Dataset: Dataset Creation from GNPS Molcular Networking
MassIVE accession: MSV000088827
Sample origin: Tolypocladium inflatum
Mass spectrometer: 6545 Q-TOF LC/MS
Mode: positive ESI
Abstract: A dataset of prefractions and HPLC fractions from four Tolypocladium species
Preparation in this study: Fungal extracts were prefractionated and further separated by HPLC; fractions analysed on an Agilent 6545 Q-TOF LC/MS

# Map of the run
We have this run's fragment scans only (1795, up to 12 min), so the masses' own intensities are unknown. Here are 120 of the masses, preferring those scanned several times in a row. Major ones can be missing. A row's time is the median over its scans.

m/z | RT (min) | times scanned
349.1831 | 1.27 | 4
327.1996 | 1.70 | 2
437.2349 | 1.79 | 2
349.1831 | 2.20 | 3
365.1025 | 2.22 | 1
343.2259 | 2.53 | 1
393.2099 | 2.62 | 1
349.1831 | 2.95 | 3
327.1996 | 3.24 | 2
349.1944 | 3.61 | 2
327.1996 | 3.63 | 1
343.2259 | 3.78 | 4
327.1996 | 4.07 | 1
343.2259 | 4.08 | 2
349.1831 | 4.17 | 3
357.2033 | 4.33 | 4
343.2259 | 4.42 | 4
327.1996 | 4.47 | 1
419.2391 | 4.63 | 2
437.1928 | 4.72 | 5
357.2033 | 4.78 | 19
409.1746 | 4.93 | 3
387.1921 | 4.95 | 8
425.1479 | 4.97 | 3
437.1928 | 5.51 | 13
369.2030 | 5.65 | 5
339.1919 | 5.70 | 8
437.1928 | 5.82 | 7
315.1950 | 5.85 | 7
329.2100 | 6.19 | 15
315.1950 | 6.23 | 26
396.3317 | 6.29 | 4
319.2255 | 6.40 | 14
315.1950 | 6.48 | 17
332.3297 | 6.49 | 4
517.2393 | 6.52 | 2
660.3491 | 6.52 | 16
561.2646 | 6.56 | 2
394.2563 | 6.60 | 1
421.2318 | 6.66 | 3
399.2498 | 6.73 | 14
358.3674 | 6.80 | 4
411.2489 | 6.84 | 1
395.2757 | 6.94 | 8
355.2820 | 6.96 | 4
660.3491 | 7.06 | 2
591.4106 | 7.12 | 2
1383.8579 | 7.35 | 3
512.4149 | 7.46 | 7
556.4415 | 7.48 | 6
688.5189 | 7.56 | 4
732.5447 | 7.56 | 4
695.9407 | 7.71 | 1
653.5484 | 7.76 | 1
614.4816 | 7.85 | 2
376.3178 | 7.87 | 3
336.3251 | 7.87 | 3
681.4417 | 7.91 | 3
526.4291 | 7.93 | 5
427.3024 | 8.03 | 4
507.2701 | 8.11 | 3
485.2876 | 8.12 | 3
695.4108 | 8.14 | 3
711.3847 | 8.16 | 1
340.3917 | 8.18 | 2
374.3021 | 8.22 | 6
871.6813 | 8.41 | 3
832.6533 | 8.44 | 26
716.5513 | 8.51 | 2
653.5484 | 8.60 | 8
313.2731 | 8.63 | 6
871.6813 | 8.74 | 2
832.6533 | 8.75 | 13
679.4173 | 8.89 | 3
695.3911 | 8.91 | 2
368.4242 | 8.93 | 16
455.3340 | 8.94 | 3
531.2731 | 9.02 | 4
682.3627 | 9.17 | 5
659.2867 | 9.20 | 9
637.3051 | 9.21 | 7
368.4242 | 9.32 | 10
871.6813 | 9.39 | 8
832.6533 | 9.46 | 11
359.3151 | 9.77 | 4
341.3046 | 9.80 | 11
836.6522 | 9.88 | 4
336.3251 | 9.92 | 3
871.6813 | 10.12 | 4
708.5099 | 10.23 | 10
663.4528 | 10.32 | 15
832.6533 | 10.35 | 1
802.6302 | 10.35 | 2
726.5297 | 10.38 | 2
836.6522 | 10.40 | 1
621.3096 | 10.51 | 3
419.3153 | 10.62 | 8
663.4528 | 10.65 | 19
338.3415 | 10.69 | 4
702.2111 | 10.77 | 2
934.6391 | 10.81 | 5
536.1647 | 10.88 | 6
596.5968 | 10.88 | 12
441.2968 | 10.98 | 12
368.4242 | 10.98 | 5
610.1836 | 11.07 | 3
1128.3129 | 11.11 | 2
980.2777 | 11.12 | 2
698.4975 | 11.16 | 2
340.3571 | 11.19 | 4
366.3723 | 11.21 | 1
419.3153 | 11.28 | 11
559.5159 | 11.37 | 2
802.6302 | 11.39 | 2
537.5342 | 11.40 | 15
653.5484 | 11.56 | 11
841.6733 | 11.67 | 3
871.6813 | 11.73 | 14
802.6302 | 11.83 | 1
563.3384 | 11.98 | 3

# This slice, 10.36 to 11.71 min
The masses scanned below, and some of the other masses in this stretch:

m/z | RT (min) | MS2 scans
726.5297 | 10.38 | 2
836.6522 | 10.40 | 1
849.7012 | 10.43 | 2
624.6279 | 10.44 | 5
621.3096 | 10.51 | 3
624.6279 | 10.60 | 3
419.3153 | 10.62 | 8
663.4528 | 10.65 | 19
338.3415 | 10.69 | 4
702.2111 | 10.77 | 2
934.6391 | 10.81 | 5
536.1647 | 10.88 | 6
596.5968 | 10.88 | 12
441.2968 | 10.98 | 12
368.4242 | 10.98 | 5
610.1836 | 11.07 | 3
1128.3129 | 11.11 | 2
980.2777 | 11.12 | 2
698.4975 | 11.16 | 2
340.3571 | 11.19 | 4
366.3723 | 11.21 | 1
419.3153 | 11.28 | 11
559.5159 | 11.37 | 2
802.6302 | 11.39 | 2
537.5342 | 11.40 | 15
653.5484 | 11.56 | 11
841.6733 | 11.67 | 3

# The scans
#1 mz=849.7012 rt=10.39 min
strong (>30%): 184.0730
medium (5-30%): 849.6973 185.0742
Likely the lipid PC 39:0 (C47H94NO8P, [M+NH4]+). Confidence 0.71.
Peak formulas, by exact mass: 184.0730: C5H15NO4P+ | 849.6973: C47H98N2O8P+ (precursor)

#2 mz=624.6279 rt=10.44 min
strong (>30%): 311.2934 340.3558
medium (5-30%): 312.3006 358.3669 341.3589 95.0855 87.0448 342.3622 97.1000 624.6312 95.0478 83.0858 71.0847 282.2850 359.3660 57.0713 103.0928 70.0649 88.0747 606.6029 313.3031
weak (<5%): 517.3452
Ion C40H82NO3+, likely [M+H]+ of C40H81NO3; structure open. Confidence 0.93.
Ranked candidates for C40H81NO3 [M+H]+: 0.54 2-[2-hydroxyethyl(octadecyl)amino]ethyl octadecanoate, CCCCCCCCCCCCCCCCCCN(CCO)CCOC(=O)CCCCCCCCCCCCCCCCC | 0.46 not listed
Peak formulas, by exact mass: 70.0649: C4H8N+ | 71.0847: C5H11+ | 83.0858: C6H11+ | 87.0448: C4H7O2+ | 88.0747: C4H10NO+ | 95.0855: C7H11+ | 311.2934: C20H39O2+ | 340.3558: C22H46NO+ | 358.3669: C22H48NO2+ | 624.6312: C40H82NO3+ (precursor)

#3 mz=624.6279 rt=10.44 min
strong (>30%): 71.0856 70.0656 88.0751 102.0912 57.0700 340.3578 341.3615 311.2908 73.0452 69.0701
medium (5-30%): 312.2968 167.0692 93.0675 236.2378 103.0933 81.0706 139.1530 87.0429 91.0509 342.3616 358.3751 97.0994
The ion is C40H82NO3+. Confidence 0.99. Class: Fatty Acyls.
Ranked candidates for C40H81NO3 [M+H]+: 0.45 2-[2-hydroxyethyl(octadecyl)amino]ethyl octadecanoate, CCCCCCCCCCCCCCCCCCN(CCO)CCOC(=O)CCCCCCCCCCCCCCCCC | 0.55 not listed
Peak formulas, by exact mass: 57.0700: C4H9+ | 69.0701: C5H9+ | 70.0656: C4H8N+ | 71.0856: C5H11+ | 81.0706: C6H9+ | 88.0751: C4H10NO+ | 102.0912: C5H12NO+ | 236.2378: C16H30N+ | 340.3578: C22H46NO+

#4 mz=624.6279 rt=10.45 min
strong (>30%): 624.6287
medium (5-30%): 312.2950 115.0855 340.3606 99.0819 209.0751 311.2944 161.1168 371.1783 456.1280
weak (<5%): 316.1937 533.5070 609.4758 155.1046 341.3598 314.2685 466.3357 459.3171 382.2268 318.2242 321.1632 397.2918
The ion is C40H82NO3+. A better scan would help confirm this.

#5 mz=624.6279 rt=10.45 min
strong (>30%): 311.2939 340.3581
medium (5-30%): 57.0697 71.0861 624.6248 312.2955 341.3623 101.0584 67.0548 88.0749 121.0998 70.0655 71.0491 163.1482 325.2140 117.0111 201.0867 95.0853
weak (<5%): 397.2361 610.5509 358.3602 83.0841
Ion C40H82NO3+, likely [M+H]+ of C40H81NO3; structure open. Confidence 0.92.
Ranked candidates for C40H81NO3 [M+H]+: 0.53 2-[2-hydroxyethyl(octadecyl)amino]ethyl octadecanoate, CCCCCCCCCCCCCCCCCCN(CCO)CCOC(=O)CCCCCCCCCCCCCCCCC | 0.47 not listed
Peak formulas, by exact mass: 57.0697: C4H9+ | 67.0548: C5H7+ | 70.0655: C4H8N+ | 71.0491: C4H7O+ | 71.0861: C5H11+ | 88.0749: C4H10NO+ | 95.0853: C7H11+ | 163.1482: C12H19+ | 311.2939: C20H39O2+ | 340.3581: C22H46NO+ | 624.6248: C40H82NO3+ (precursor)

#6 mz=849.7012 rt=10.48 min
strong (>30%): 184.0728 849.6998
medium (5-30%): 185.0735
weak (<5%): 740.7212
The ion is C47H98N2O8P+. Confidence 0.96. Class: Glycerophospholipids. A better scan would help confirm this.
Peak formulas, by exact mass: 184.0728: C5H15NO4P+ | 849.6998: C47H98N2O8P+ (precursor)

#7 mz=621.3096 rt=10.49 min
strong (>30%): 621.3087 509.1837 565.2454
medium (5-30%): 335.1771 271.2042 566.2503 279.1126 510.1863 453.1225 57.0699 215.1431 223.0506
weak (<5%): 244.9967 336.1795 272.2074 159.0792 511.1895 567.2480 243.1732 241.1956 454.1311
Tentative composition C33H51O7P2+. A better scan would help confirm this. Confidence 0.85.
Ranked candidates for C33H50O7P2 [M+H]+: 0.12 CC(C)(C)c1ccc(OP2OCC3(CO2)COP(=O)(Oc2ccc(C(C)(C)C)cc2C(C)(C)C)OC3)c(C(C)(C)C)c1 | 0.03 CC(C)(C)c1ccc(OP2OCC3(CO2)COP(Oc2ccc(C(C)(C)C)cc2C(C)(C)CO)OC3)c(C(C)(C)C)c1 (in silico) | 0.85 not listed
Peak formulas, by exact mass: 57.0699: C4H9+ | 159.0792: C11H11O+ | 215.1431: C15H19O+ | 241.1956: C18H25+ | 243.1732: C17H23O+ | 244.9967: C5H11O7P2+ | 271.2042: C19H27O+ | 453.1225: C21H27O7P2+ | 509.1837: C25H35O7P2+ | 565.2454: C29H43O7P2+ | 621.3087: C33H51O7P2+ (precursor)

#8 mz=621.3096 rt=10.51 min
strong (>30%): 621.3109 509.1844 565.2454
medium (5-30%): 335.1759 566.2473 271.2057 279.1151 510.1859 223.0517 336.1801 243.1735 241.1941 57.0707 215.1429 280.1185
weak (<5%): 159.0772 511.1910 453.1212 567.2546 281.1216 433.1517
Ion C33H51O7P2+, likely [M+H]+ of C33H50O7P2; structure open. Confidence 0.88.
Peak formulas, by exact mass: 57.0707: C4H9+ | 215.1429: C15H19O+ | 223.0517: C11H12O3P+ | 241.1941: C18H25+ | 243.1735: C17H23O+ | 271.2057: C19H27O+ | 433.1517: C19H31O7P2+ | 453.1212: C21H27O7P2+ | 509.1844: C25H35O7P2+ | 565.2454: C29H43O7P2+ | 621.3109: C33H51O7P2+ (precursor)

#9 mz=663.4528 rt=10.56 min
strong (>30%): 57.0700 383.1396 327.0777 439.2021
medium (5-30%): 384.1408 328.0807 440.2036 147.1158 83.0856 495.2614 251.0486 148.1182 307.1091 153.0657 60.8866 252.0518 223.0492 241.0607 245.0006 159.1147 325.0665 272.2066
Ion C42H64O4P+, likely [M+H]+ of C42H63O4P; structure open. Confidence 0.94.
Ranked candidates for C42H63O4P [M+H]+: 0.45 Tris(2,4-di-tert-butylphenyl)phosphate, CC(C)(C)c1ccc(OP(=O)(Oc2ccc(C(C)(C)C)cc2C(C)(C)C)Oc2ccc(C(C)(C)C)cc2C(C)(C)C)c(C(C)(C)C)c1 | 0.05 tris[2-(2,4,4-trimethylpentan-2-yl)phenyl] phosphate, CC(C)(C)CC(C)(C)c1ccccc1OP(=O)(Oc1ccccc1C(C)(C)CC(C)(C)C)Oc1ccccc1C(C)(C)CC(C)(C)C | 0.50 not listed
Peak formulas, by exact mass: 57.0700: C4H9+ | 83.0856: C6H11+ | 147.1158: C11H15+ | 241.0607: C11H14O4P+ | 307.1091: C16H20O4P+ | 327.0777: C18H16O4P+ | 383.1396: C22H24O4P+ | 439.2021: C26H32O4P+

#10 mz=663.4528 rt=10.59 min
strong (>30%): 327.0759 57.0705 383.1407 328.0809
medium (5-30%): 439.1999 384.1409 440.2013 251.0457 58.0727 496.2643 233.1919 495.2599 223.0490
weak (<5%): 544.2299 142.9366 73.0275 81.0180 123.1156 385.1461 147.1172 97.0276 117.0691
Ion C42H64O4P+, likely [M+H]+ of C42H63O4P; structure open. Confidence 0.94. Class: Organic phosphoric acids and derivatives.
Ranked candidates for C42H63O4P [M+H]+: 0.45 Tris(2,4-di-tert-butylphenyl)phosphate, CC(C)(C)c1ccc(OP(=O)(Oc2ccc(C(C)(C)C)cc2C(C)(C)C)Oc2ccc(C(C)(C)C)cc2C(C)(C)C)c(C(C)(C)C)c1 | 0.05 tris[2-(2,4,4-trimethylpentan-2-yl)phenyl] phosphate, CC(C)(C)CC(C)(C)c1ccccc1OP(=O)(Oc1ccccc1C(C)(C)CC(C)(C)C)Oc1ccccc1C(C)(C)CC(C)(C)C | 0.50 not listed
Peak formulas, by exact mass: 57.0705: C4H9+ | 117.0691: C9H9+ | 147.1172: C11H15+ | 251.0457: C12H12O4P+ | 327.0759: C18H16O4P+ | 383.1407: C22H24O4P+ | 439.1999: C26H32O4P+

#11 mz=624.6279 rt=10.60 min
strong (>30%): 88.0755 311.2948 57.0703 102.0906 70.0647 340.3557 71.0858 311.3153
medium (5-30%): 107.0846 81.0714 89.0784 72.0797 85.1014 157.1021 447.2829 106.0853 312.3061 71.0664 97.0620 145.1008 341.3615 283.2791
The ion is C40H82NO3+. Confidence 0.99. Class: Fatty Acyls.
Ranked candidates for C40H81NO3 [M+H]+: 0.45 2-[2-hydroxyethyl(octadecyl)amino]ethyl octadecanoate, CCCCCCCCCCCCCCCCCCN(CCO)CCOC(=O)CCCCCCCCCCCCCCCCC | 0.55 not listed
Peak formulas, by exact mass: 57.0703: C4H9+ | 70.0647: C4H8N+ | 71.0858: C5H11+ | 72.0797: C4H10N+ | 85.1014: C6H13+ | 88.0755: C4H10NO+ | 102.0906: C5H12NO+ | 106.0853: C4H12NO2+ | 107.0846: C8H11+ | 145.1008: C11H13+ | 311.2948: C20H39O2+ | 340.3557: C22H46NO+

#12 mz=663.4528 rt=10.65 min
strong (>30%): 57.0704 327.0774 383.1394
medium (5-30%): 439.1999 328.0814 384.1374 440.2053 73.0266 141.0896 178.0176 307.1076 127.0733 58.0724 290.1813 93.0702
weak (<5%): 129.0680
Ion C42H64O4P+, likely [M+H]+ of C42H63O4P; structure open. Confidence 0.93. Class: Organic phosphoric acids and derivatives.
Ranked candidates for C42H63O4P [M+H]+: 0.45 Tris(2,4-di-tert-butylphenyl)phosphate, CC(C)(C)c1ccc(OP(=O)(Oc2ccc(C(C)(C)C)cc2C(C)(C)C)Oc2ccc(C(C)(C)C)cc2C(C)(C)C)c(C(C)(C)C)c1 | 0.05 tris[2-(2,4,4-trimethylpentan-2-yl)phenyl] phosphate, CC(C)(C)CC(C)(C)c1ccccc1OP(=O)(Oc1ccccc1C(C)(C)CC(C)(C)C)Oc1ccccc1C(C)(C)CC(C)(C)C | 0.50 not listed
Peak formulas, by exact mass: 57.0704: C4H9+ | 93.0702: C7H9+ | 307.1076: C16H20O4P+ | 327.0774: C18H16O4P+ | 383.1394: C22H24O4P+ | 439.1999: C26H32O4P+

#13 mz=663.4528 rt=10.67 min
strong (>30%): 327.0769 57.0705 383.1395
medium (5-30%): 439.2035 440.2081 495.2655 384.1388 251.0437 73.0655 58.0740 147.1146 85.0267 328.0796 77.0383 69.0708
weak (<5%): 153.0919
Ion C42H64O4P+, likely [M+H]+ of C42H63O4P; structure open. Confidence 0.95. Class: Organic phosphoric acids and derivatives.
Ranked candidates for C42H63O4P [M+H]+: 0.46 Tris(2,4-di-tert-butylphenyl)phosphate, CC(C)(C)c1ccc(OP(=O)(Oc2ccc(C(C)(C)C)cc2C(C)(C)C)Oc2ccc(C(C)(C)C)cc2C(C)(C)C)c(C(C)(C)C)c1 | 0.05 tris[2-(2,4,4-trimethylpentan-2-yl)phenyl] phosphate, CC(C)(C)CC(C)(C)c1ccccc1OP(=O)(Oc1ccccc1C(C)(C)CC(C)(C)C)Oc1ccccc1C(C)(C)CC(C)(C)C | 0.49 not listed
Peak formulas, by exact mass: 57.0705: C4H9+ | 69.0708: C5H9+ | 73.0655: C4H9O+ | 77.0383: C6H5+ | 327.0769: C18H16O4P+ | 383.1395: C22H24O4P+ | 439.2035: C26H32O4P+ | 440.2081: C26H33O4P+• | 495.2655: C30H40O4P+

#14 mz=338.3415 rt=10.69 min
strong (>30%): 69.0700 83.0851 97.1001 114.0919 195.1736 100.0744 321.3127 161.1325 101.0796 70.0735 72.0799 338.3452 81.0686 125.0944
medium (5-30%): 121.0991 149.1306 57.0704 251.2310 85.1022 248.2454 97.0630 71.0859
The ion is C22H44NO+. Confidence 0.99.
Peak formulas, by exact mass: 57.0704: C4H9+ | 69.0700: C5H9+ | 71.0859: C5H11+ | 72.0799: C4H10N+ | 83.0851: C6H11+ | 97.1001: C7H13+ | 114.0919: C6H12NO+ | 161.1325: C12H17+ | 195.1736: C13H23O+ | 338.3452: C22H44NO+ (precursor)

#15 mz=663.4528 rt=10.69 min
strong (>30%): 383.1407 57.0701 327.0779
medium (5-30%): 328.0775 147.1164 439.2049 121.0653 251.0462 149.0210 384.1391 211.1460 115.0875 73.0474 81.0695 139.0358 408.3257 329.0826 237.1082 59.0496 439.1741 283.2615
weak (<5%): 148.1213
Ion C42H64O4P+, likely [M+H]+ of C42H63O4P; structure open. Confidence 0.92. Class: Organic phosphoric acids and derivatives.
Ranked candidates for C42H63O4P [M+H]+: 0.45 Tris(2,4-di-tert-butylphenyl)phosphate, CC(C)(C)c1ccc(OP(=O)(Oc2ccc(C(C)(C)C)cc2C(C)(C)C)Oc2ccc(C(C)(C)C)cc2C(C)(C)C)c(C(C)(C)C)c1 | 0.05 tris[2-(2,4,4-trimethylpentan-2-yl)phenyl] phosphate, CC(C)(C)CC(C)(C)c1ccccc1OP(=O)(Oc1ccccc1C(C)(C)CC(C)(C)C)Oc1ccccc1C(C)(C)CC(C)(C)C | 0.50 not listed
Peak formulas, by exact mass: 57.0701: C4H9+ | 59.0496: C3H7O+ | 81.0695: C6H9+ | 121.0653: C8H9O+ | 147.1164: C11H15+ | 211.1460: C9H24O3P+ | 251.0462: C12H12O4P+ | 327.0779: C18H16O4P+ | 383.1407: C22H24O4P+ | 439.2049: C26H32O4P+

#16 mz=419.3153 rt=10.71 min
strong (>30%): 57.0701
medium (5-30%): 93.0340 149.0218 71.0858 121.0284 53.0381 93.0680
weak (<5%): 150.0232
C26H42O4, seen as [M+H]+. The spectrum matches Diisononyl phthalate, CC(C)CCCCCCOC(=O)c1ccccc1C(=O)OCCCCCCC(C)C (MSI level 2). No standard was run, so an isomer is possible. Class: Benzene and substituted derivatives.
Peak formulas, by exact mass: 57.0701: C4H9+ | 71.0858: C5H11+ | 93.0340: C6H5O+ | 121.0284: C7H5O2+

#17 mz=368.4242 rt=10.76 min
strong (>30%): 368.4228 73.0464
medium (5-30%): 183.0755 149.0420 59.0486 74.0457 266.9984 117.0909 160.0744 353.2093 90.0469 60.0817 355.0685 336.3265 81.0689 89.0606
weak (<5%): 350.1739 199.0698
The ion is C25H54N+. A better scan would help confirm this. Much of the strong signal is not assigned to this ion.

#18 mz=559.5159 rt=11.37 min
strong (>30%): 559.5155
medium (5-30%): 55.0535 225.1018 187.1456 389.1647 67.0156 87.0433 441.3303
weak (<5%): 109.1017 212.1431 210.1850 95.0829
Tentatively N-[2-(hexadecanoylamino)ethyl]hexadecanamide, CCCCCCCCCCCCCCCC(=O)NCCNC(=O)CCCCCCCCCCCCCCC or a related isomer (C34H68N2O2, [M+Na]+). Confidence 0.62. Class: Fatty Acyls. This ion alone may not settle the call.
Peak formulas, by exact mass: 55.0535: C4H7+ | 67.0156: C2H4NaO+ | 87.0433: C4H7O2+ | 109.1017: C8H13+ | 210.1850: C13H24NO+ | 559.5155: C34H68N2NaO2+ (precursor)

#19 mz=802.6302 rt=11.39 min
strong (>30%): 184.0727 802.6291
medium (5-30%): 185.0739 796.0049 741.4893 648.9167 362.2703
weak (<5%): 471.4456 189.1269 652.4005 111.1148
Fragments are those of a phosphatidylcholine. Mass fits PC 37:1, C45H88NO8P, as [M+H]+. Only the total of carbons and double bonds is known.
Peak formulas, by exact mass: 184.0727: C5H15NO4P+ | 189.1269: C13H17O+ | 362.2703: C22H36NO3+ | 802.6291: C45H89NO8P+ (precursor)

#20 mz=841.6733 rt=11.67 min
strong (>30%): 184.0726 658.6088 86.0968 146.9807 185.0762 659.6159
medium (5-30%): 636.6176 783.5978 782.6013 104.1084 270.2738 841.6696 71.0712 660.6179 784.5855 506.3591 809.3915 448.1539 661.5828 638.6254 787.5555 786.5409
Mass differences fit C3H9N to 782.6013. Small ions: 86.0968 C5H12N+.

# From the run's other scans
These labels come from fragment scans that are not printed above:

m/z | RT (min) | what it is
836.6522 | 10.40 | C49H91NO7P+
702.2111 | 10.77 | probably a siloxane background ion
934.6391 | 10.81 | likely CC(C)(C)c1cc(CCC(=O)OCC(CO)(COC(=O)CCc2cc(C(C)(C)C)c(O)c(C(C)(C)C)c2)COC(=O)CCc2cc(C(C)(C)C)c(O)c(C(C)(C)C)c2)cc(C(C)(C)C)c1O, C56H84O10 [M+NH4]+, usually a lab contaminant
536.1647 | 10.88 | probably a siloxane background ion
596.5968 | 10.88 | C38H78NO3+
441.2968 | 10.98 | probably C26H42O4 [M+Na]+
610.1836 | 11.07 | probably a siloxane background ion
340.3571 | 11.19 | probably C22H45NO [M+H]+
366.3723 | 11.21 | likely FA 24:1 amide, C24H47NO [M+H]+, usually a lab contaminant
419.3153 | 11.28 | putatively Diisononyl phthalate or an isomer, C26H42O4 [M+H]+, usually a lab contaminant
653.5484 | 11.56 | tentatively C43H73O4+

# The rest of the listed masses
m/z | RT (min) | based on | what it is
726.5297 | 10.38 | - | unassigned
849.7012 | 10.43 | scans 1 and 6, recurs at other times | likely PC 39:0, C47H94NO8P [M+NH4]+ (perhaps background, or a peak's tail)
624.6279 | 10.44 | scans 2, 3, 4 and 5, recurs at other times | probably C40H81NO3 [M+H]+ (perhaps background, or a peak's tail)
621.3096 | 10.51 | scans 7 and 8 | probably C33H50O7P2 [M+H]+
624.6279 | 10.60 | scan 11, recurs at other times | C40H82NO3+ (perhaps background, or a peak's tail)
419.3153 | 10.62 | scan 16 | putatively Diisononyl phthalate or an isomer, C26H42O4 [M+H]+, usually a lab contaminant
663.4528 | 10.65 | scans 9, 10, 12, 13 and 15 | probably C42H63O4P [M+H]+
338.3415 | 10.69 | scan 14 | C22H44NO+
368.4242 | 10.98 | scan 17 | probably C25H54N+ (the spectrum may be mixed)
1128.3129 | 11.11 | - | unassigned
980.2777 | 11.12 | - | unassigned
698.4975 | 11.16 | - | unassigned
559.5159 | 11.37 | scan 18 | tentatively N-[2-(hexadecanoylamino)ethyl]hexadecanamide or an isomer, C34H68N2O2 [M+Na]+, usually a lab contaminant
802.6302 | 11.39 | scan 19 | PC 37:1, C45H88NO8P [M+H]+
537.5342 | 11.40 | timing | probably [M+H]+ of the molecule that gives 559.5159 (tentatively N-[2-(hexadecanoylamino)ethyl]hexadecanamide or an isomer), usually a lab contaminant
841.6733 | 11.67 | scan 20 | unassigned

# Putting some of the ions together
- At 11.37 min, 2 masses probably come from one molecule, tentatively N-[2-(hexadecanoylamino)ethyl]hexadecanamide or an isomer (C34H68N2O2), usually a lab contaminant: 559.5159 [M+Na]+ and 537.5342 [M+H]+.